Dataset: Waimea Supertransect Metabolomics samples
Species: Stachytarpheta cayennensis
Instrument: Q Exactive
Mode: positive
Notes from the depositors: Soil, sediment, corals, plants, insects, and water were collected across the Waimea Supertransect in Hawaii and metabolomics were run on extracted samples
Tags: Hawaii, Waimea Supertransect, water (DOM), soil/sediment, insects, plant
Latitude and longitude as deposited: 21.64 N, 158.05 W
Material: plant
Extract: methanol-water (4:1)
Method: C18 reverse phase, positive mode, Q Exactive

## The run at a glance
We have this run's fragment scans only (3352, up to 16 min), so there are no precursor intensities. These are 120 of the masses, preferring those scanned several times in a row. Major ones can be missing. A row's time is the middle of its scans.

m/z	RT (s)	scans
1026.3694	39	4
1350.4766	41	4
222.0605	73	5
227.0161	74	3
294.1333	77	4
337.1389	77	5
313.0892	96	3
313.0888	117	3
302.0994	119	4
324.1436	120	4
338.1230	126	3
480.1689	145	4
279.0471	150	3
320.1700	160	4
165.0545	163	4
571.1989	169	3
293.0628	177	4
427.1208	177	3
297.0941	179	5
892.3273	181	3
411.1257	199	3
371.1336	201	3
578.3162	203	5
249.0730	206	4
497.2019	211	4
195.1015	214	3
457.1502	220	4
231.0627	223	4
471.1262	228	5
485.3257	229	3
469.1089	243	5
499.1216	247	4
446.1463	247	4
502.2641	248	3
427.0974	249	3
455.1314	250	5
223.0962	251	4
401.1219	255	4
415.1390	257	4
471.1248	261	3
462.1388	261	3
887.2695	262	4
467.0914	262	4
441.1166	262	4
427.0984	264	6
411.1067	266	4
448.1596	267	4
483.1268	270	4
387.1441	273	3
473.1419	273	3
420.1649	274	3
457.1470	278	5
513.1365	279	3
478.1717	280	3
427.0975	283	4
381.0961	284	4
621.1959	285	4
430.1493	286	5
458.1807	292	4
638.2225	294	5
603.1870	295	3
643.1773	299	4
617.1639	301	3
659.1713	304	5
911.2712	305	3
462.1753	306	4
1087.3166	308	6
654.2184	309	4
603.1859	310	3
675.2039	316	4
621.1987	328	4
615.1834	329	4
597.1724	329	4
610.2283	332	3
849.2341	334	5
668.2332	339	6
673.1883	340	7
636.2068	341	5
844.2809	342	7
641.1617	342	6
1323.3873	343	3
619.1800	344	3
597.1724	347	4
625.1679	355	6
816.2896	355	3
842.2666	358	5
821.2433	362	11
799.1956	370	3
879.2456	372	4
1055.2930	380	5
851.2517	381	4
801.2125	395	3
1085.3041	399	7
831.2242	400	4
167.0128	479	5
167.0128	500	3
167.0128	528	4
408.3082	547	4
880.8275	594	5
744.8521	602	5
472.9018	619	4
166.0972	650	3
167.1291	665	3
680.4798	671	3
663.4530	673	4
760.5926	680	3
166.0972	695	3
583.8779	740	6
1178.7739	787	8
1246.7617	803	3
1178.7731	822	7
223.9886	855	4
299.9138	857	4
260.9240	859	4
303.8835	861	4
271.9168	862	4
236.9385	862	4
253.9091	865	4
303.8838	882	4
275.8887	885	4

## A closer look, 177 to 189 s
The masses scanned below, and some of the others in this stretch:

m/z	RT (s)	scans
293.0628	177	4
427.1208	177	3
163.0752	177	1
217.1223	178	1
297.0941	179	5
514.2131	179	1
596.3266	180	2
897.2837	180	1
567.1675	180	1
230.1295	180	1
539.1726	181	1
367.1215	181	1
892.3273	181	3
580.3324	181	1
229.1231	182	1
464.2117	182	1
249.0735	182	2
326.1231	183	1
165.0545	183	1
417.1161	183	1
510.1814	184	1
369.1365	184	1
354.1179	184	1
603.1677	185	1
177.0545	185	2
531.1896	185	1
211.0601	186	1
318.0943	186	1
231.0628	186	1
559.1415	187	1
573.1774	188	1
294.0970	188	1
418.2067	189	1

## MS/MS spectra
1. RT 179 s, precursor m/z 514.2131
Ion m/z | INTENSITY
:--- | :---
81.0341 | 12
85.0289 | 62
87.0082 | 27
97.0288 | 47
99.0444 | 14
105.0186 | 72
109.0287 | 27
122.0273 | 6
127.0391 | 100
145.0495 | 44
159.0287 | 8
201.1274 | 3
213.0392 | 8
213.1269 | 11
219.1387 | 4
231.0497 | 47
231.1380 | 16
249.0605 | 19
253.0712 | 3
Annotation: Likely formula C20H32O14 ([M+NH4]+, ion C20H36NO14+).

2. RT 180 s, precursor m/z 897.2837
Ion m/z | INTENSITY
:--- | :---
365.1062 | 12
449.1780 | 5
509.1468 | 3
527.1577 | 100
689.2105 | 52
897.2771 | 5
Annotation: Tentative composition C35H54NaO25+. Another ion of the same compound would help confirm this.

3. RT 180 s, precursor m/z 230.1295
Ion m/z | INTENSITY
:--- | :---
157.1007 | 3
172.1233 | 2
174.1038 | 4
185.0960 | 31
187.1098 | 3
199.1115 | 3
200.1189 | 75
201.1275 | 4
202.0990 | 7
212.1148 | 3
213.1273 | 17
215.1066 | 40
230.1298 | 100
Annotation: Peaks explained: 200.1189 C12H14N3+, 174.1038 C10H12N3+. Likely formula C13H15N3O ([M+H]+, ion C13H16N3O+).

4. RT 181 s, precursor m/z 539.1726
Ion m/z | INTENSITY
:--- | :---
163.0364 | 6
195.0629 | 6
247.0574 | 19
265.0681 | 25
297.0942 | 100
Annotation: Fragments: 297.0942 C12H18NaO7+, 265.0681 C11H14NaO6+, 247.0574 C11H12NaO5+, 195.0629 C8H12NaO4+, 163.0364 C7H8NaO3+. Likely formula C23H32O13 ([M+Na]+, ion C23H32NaO13+).

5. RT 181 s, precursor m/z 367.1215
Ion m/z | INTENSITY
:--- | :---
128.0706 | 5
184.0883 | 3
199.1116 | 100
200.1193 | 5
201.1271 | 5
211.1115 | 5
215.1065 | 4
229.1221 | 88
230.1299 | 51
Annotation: Candidate ion formulas, none certain: C19H19N4O2S+, score 0.29. By mass alone: 128.0706 C6H10NO2+.

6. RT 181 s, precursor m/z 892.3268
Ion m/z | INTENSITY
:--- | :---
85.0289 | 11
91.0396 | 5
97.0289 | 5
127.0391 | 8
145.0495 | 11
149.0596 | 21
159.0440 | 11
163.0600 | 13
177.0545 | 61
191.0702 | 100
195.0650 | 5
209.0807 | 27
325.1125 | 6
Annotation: Assigned product ions: 209.0807 C11H13O4+, 191.0702 C11H11O3+, 177.0545 C10H9O3+, 149.0596 C9H9O2+. Likely formula C35H54O25 ([M+NH4]+, ion C35H58NO25+).

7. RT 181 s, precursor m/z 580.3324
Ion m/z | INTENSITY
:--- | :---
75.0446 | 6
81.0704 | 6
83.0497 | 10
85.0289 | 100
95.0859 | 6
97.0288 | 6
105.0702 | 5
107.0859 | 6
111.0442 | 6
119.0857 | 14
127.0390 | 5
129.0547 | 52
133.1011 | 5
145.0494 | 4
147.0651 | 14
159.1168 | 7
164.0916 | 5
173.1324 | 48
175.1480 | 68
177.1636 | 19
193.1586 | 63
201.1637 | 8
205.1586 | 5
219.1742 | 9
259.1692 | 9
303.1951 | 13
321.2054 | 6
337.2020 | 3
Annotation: Likely formula C27H46O12 ([M+NH4]+, ion C27H50NO12+).

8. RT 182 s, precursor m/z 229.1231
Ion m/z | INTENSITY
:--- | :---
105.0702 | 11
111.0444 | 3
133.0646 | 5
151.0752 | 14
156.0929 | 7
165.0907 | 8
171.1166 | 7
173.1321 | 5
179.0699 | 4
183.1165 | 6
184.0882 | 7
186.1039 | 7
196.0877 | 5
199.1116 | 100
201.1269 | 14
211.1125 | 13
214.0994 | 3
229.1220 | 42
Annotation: The ion is C15H17O2+.

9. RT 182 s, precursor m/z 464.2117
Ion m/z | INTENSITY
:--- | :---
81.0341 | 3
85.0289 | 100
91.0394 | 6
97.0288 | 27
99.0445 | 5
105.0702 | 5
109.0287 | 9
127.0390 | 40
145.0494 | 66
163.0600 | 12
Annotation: Peaks explained: 145.0494 C6H9O4+, 127.0390 C6H7O3+, 97.0288 C5H5O2+, 85.0289 C4H5O2+. Likely formula C20H30O11 ([M+NH4]+, ion C20H34NO11+). Likely class: Organooxygen compounds.
Ranked candidates for C20H30O11 [M+NH4]+: OCC1OC(OCC2OC(OCCc3ccccc3)C(O)C(O)C2O)C(O)C(O)C1O 0.13 | Phenethyl sophoroside, OCC1OC(OC2C(OCCc3ccccc3)OC(CO)C(O)C2O)C(O)C(O)C1O 0.07 | other 0.80

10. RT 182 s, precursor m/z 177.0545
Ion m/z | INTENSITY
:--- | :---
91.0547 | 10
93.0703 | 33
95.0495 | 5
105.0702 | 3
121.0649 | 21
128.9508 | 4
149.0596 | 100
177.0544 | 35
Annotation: Peaks explained: 149.0596 C9H9O2+, 121.0649 C8H9O+, 93.0703 C7H9+, 91.0547 C7H7+. The ion is C10H9O3+. Likely class: Benzofurans.

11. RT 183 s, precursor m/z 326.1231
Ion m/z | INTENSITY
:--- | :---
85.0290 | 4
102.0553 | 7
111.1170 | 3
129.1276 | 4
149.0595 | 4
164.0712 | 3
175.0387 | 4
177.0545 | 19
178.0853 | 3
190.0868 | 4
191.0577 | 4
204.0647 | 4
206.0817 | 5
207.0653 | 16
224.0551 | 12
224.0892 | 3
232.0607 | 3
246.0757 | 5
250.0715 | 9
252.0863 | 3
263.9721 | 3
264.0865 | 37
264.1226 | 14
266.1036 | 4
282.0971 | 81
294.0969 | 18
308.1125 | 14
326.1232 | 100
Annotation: Assigned product ions: 308.1125 C15H18NO6+, 294.0969 C14H16NO6+, 282.0971 C13H16NO6+, 264.0865 C13H14NO5+, 207.0653 C11H11O4+, 177.0545 C10H9O3+. Tentative composition C15H20NO7+.

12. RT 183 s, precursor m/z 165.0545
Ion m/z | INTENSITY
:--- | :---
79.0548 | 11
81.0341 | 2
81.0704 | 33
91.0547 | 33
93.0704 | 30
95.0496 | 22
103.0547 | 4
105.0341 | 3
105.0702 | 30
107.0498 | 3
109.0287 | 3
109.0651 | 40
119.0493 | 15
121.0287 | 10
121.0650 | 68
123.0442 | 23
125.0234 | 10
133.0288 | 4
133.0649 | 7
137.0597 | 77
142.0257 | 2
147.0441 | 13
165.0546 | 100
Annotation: The ion is C9H9O3+. Possibly formed in the source.

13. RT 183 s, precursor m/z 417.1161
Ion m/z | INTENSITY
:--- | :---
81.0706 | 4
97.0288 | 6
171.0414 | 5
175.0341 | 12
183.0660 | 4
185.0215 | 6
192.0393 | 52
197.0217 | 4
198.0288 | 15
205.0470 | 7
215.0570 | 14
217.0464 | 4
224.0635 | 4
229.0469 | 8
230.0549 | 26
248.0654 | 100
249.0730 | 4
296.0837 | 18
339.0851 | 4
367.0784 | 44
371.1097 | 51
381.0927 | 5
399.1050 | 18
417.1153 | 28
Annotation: Likely formula C19H22O9 ([M+Na]+, ion C19H22NaO9+).

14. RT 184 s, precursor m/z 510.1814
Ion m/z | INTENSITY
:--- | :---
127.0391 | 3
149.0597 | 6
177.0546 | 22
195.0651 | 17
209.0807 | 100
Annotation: The ion is C20H32NO14+. Likely class: Prenol lipids.

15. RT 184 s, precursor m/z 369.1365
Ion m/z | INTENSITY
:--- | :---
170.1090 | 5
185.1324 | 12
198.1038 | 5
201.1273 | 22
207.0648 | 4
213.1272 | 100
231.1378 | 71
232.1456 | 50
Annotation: Candidate ion formulas, none certain: C18H25O6S+, score 0.35; C21H22ClN2O2+, score 0.28.

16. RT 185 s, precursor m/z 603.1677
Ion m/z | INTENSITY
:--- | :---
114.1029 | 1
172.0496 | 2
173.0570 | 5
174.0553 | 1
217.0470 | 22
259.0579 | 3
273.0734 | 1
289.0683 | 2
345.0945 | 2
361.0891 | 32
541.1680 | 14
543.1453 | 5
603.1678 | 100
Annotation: Likely formula C27H32O14 ([M+Na]+, ion C27H32NaO14+).

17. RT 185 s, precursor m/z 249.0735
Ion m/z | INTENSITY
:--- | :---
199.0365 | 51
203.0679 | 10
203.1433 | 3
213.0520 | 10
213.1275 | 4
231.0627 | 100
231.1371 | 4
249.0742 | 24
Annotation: Tentatively Genipin, COC(=O)C1=COC(O)C2C(CO)=CCC12 (C11H14O5, [M+Na]+). Likely class: Prenol lipids.
Ranked candidates for C11H14O5 [M+Na]+: Genipin, COC(=O)C1=COC(O)C2C(CO)=CCC12 0.58 | COC(=O)C1=C2CCC(C)=C2C(O)OC1O 0.07 | other 0.35

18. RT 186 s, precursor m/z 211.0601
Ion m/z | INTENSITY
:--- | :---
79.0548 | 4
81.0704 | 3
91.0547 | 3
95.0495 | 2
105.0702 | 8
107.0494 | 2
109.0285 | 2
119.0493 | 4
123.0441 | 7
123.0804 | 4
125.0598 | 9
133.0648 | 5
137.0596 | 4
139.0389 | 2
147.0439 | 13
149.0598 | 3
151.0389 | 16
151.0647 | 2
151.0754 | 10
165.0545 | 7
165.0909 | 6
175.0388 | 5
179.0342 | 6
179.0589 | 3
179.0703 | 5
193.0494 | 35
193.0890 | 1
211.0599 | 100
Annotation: The ion is C10H11O5+.

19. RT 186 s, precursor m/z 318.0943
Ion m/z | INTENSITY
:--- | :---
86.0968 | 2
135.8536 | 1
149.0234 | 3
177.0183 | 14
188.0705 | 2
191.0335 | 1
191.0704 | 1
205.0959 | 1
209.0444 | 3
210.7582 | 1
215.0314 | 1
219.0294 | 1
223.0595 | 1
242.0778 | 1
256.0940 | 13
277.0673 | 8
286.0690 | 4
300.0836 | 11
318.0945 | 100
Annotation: Likely formula C14H17NO6 ([M+Na]+, ion C14H17NNaO6+).

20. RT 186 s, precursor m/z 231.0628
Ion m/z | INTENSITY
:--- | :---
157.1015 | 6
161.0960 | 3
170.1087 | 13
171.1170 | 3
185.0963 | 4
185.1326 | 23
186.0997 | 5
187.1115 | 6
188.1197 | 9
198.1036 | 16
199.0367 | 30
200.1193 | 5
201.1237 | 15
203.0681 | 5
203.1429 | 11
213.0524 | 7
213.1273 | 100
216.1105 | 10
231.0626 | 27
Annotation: Fragments: 213.0524 C11H10NaO3+, 203.0681 C10H12NaO3+, 199.0367 C10H8NaO3+. Likely formula C11H12O4 ([M+Na]+, ion C11H12NaO4+). Much of the strong signal is not assigned to this ion.

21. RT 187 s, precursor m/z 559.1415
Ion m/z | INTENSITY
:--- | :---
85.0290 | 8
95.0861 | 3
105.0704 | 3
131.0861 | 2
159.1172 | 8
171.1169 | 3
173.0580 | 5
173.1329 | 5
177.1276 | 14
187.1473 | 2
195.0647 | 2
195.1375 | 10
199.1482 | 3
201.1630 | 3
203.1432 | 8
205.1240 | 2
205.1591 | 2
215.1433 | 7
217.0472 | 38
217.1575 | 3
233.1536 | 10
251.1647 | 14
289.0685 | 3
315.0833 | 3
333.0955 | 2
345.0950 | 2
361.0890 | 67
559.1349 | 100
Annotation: Candidate ion formulas, none certain: C25H28NaO13+, score 0.43. By mass alone: 173.1329 C13H17+, 159.1172 C12H15+, 85.0290 C4H5O2+.

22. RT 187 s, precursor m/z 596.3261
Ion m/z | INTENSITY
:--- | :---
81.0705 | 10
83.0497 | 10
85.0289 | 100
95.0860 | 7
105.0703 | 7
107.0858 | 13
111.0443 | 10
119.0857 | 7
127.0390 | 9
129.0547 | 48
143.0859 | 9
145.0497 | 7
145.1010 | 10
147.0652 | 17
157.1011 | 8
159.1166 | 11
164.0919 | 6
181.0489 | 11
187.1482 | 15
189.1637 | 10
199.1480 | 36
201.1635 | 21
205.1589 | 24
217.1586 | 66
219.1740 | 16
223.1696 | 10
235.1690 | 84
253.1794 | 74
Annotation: Likely formula C27H46O13 ([M+NH4]+, ion C27H50NO13+).

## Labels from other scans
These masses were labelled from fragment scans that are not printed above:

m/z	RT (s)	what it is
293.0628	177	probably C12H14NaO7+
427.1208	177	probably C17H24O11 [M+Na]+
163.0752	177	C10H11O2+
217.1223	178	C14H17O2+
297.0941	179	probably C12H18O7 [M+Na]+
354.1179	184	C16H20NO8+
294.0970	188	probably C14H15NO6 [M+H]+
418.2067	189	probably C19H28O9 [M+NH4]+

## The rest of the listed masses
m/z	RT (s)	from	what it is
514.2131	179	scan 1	probably C20H32O14 [M+NH4]+
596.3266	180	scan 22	probably C27H46O13 [M+NH4]+
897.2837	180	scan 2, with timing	probably [M+Na]+ of the molecule that gives 892.3273 (C35H54O25)
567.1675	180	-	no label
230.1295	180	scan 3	probably C13H15N3O [M+H]+
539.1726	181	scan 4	probably C23H32O13 [M+Na]+
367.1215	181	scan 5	no label
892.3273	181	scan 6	probably C35H54O25 [M+NH4]+
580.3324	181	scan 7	probably C27H46O12 [M+NH4]+
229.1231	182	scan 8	C15H17O2+
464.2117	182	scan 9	probably C20H30O11 [M+NH4]+
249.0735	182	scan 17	tentatively Genipin, C11H14O5 [M+Na]+
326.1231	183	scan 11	tentatively C15H20NO7+
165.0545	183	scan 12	C9H9O3+
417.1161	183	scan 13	probably C19H22O9 [M+Na]+
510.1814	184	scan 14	C20H32NO14+
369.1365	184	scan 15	no label
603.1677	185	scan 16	probably C27H32O14 [M+Na]+
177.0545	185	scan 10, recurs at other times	C10H9O3+ (perhaps background, or a peak's tail)
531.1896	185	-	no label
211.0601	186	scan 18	C10H11O5+
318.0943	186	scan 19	probably C14H17NO6 [M+Na]+
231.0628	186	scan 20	probably C11H12O4 [M+Na]+ (the spectrum may be mixed)
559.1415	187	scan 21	no label
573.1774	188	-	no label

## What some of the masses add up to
- At 181 s, 2 masses probably come from one molecule, C35H54O25: 892.3273 [M+NH4]+ and 897.2837 [M+Na]+.